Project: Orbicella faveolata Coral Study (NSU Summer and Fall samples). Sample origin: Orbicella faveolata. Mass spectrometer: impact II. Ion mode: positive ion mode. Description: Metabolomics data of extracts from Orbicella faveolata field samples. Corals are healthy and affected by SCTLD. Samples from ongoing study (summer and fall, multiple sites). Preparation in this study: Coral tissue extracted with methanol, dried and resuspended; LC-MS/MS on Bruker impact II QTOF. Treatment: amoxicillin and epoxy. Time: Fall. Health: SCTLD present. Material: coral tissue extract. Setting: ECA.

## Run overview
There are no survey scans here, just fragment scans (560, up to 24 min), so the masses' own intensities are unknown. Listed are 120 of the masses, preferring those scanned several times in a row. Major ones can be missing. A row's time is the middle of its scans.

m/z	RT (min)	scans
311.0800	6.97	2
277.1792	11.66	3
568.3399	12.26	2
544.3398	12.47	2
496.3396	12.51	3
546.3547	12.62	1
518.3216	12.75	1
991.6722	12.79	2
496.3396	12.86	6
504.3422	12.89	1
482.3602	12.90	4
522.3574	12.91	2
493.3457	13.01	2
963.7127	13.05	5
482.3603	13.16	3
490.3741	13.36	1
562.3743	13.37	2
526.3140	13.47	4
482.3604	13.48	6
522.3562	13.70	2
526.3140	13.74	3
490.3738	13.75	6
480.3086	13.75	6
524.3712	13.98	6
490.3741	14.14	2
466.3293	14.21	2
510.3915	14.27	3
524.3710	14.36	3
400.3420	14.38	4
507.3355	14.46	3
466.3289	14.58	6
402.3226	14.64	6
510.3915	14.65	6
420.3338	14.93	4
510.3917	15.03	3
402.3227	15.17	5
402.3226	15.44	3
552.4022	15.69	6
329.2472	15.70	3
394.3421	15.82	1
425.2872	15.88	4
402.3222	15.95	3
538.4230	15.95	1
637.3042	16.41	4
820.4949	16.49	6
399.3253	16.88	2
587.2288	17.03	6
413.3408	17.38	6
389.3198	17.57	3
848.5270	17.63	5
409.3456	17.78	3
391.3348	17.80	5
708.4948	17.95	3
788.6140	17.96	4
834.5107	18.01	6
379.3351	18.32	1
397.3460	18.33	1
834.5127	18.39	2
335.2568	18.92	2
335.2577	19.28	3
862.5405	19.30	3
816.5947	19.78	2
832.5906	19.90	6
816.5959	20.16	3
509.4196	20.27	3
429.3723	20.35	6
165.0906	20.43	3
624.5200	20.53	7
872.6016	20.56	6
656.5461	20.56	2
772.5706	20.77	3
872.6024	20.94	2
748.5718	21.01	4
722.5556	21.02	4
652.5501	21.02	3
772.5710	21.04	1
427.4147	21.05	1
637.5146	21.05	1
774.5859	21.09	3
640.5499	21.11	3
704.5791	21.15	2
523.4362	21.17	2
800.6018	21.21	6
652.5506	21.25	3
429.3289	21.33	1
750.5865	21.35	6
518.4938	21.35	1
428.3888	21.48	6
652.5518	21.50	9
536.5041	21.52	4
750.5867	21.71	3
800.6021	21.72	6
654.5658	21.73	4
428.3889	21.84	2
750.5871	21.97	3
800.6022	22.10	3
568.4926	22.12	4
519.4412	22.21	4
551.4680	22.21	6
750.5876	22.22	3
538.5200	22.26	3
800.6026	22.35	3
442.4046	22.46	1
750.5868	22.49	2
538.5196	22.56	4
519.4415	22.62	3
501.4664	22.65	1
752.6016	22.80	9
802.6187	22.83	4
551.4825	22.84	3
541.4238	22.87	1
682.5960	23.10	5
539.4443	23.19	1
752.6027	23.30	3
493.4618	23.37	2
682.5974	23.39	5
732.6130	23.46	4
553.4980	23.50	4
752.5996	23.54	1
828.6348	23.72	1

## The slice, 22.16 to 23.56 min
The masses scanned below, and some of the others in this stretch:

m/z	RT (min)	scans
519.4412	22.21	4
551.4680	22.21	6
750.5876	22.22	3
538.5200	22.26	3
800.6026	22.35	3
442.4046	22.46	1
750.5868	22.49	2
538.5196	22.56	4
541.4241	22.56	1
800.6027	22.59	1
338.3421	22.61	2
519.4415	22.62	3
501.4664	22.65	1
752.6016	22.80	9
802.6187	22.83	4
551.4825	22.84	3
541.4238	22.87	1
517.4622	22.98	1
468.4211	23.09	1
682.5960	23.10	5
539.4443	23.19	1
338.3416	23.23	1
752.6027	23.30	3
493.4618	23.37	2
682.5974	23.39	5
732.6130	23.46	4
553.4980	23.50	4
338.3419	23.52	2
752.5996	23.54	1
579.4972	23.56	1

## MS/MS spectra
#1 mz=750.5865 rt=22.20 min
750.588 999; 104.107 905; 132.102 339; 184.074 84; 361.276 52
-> Peaks explained: 132.102 C6H14NO2+, 104.107 C5H14NO+. Ion formula C44H80NO8+; adduct and structure open.

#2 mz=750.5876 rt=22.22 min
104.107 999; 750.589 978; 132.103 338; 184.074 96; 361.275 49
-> Assigned ions: 361.275 C23H37O3+, 132.103 C6H14NO2+, 104.107 C5H14NO+. Ion formula C44H80NO8+; adduct and structure open.

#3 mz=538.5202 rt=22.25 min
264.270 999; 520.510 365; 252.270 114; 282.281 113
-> The fragments point to ceramide: Cer 18:1;O2/16:0, C34H67NO3, [M+H]+. Double-bond positions are not determined.

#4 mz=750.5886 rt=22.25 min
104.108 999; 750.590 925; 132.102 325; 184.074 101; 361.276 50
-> Peaks explained: 132.102 C6H14NO2+, 104.108 C5H14NO+. Ion formula C44H80NO8+; adduct and structure open.

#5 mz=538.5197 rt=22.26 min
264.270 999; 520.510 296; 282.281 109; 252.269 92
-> The fragments point to ceramide: Cer 18:1;O2/16:0, C34H67NO3, [M+H]+. Double-bond positions are not determined.

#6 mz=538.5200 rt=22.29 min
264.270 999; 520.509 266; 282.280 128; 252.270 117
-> Assigned ions: 520.509 C34H66NO2+, 282.280 C18H36NO+, 264.270 C18H34N+. Level 3: Cer 18:1;O2/16:0 | C34H67NO3 | [M+H]+. Double-bond positions are not determined.

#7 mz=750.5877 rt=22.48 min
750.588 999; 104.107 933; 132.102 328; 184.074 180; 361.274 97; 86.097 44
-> Fragments: 361.274 C23H37O3+, 132.102 C6H14NO2+, 104.107 C5H14NO+, 86.097 C5H12N+. Ion formula C44H80NO8+; adduct and structure open. Class: Glycerolipids.

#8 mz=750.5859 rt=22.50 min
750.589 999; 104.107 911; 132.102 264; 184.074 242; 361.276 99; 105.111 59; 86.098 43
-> Ion formula C44H80NO8+; adduct and structure open. Class: Glycerolipids.

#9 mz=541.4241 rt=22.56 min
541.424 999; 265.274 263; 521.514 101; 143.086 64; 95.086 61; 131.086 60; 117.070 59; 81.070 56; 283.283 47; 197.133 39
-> Fragments with one fitting formula: 143.086 C11H11+, 131.086 C10H11+, 117.070 C9H9+, 95.086 C7H11+, 81.070 C6H9+. No confident formula. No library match.

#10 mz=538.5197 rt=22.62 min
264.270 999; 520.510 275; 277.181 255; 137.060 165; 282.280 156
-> Assigned product ions: 520.510 C34H66NO2+, 282.280 C18H36NO+, 264.270 C18H34N+, 137.060 C8H9O2+. The fragments point to ceramide: Cer 18:1;O2/16:0, C34H67NO3, [M+H]+. Double-bond positions are not determined.

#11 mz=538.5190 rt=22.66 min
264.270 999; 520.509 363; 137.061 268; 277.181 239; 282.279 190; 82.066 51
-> Lipid: Cer 18:1;O2/16:0 (C34H67NO3, [M+H]+).

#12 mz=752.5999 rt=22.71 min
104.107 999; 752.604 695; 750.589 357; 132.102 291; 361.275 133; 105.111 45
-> Fragments: 361.275 C23H37O3+, 132.102 C6H14NO2+, 104.107 C5H14NO+. Ion formula probably C44H82NO8+.

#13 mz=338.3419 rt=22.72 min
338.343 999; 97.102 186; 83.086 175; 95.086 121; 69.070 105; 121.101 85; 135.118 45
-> Ion formula C22H44NO+; adduct and structure open.

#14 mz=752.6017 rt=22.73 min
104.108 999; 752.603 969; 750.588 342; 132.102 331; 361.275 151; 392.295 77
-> Peaks explained: 392.295 C27H38NO+, 132.102 C6H14NO2+, 104.108 C5H14NO+. Ion formula probably C44H82NO8+.

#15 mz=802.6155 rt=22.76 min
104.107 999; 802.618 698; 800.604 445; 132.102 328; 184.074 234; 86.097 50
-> Likely formula C48H83NO8 ([M+H]+, ion C48H84NO8+). Class: Glycerolipids.

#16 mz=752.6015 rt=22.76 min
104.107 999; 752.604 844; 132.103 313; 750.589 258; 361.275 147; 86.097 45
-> Ion formula probably C44H82NO8+.

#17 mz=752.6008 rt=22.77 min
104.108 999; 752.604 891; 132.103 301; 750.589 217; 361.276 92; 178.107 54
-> Fragment formulas: 178.107 C7H16NO4+, 132.103 C6H14NO2+, 104.108 C5H14NO+. Ion formula probably C44H82NO8+.

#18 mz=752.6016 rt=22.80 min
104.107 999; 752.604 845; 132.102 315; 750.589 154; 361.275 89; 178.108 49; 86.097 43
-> Ion formula probably C44H82NO8+.

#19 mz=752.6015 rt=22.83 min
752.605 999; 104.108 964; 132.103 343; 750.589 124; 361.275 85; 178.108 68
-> Ion formula probably C44H82NO8+.

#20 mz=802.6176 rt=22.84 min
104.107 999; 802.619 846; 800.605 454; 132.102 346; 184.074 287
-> Likely formula C48H83NO8 ([M+H]+, ion C48H84NO8+). Class: Glycerolipids.

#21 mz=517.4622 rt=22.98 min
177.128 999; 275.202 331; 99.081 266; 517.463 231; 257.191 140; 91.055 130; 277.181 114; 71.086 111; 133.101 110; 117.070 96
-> Fragments with one fitting formula: 133.101 C10H13+, 117.070 C9H9+, 99.081 C6H11O+, 91.055 C7H7+, 71.086 C5H11+. No confident formula. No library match.

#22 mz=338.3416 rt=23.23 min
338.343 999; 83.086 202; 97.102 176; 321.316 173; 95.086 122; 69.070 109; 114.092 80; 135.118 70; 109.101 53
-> [M+H]+ of C22H43NO. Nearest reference: FA 22:1 amide; the fit is partial. The chain is known only by its carbons and double bonds. (fatty acid amide)

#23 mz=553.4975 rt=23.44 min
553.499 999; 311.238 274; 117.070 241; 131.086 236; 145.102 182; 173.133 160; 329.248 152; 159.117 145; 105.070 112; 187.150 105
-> Formula only (level 4): ion C38H65O2+; adduct uncertain.

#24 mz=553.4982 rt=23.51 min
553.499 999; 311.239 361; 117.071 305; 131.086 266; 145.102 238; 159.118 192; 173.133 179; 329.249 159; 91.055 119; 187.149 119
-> Fragments with one fitting formula: 159.118 C12H15+, 145.102 C11H13+, 131.086 C10H11+, 117.071 C9H9+, 91.055 C7H7+. Commonly read as 91.055 (benzyl or tropylium), though other structures fit. Formula candidates: C38H65O2+ 0.85. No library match.

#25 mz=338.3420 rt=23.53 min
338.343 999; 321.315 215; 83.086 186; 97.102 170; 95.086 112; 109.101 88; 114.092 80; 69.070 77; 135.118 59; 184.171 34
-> C22H43NO, [M+H]+: FA 22:1 amide or an isomer (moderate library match). Double-bond position and branching are not determined. Belongs to fatty acid amide.

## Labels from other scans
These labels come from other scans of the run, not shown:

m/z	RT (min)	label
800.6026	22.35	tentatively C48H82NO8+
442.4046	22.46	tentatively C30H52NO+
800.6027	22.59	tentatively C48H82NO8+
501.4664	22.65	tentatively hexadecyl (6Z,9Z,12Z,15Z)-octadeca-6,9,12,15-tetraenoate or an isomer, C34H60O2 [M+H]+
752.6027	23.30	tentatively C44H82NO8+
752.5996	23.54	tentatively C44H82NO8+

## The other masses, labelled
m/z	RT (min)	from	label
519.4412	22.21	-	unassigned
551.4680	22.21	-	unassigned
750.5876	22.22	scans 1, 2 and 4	C44H80NO8+
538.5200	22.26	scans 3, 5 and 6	Cer 18:1;O2/16:0, C34H67NO3 [M+H]+
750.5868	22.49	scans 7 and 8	C44H80NO8+
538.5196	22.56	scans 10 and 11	Cer 18:1;O2/16:0, C34H67NO3 [M+H]+
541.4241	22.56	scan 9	unassigned
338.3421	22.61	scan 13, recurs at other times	C22H44NO+ (perhaps background, or a peak's tail)
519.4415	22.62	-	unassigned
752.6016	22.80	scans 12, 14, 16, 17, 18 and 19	tentatively C44H82NO8+
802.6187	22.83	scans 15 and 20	probably C48H83NO8 [M+H]+
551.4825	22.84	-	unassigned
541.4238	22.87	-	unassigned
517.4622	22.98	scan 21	unassigned
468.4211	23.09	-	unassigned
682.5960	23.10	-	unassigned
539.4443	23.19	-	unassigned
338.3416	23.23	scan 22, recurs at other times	tentatively FA 22:1 amide or an isomer, C22H43NO [M+H]+, usually a lab contaminant (perhaps background, or a peak's tail)
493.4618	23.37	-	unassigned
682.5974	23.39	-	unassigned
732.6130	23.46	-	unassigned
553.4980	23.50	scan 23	C38H65O2+
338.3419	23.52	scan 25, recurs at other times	tentatively FA 22:1 amide or an isomer, C22H43NO [M+H]+, usually a lab contaminant (perhaps background, or a peak's tail)
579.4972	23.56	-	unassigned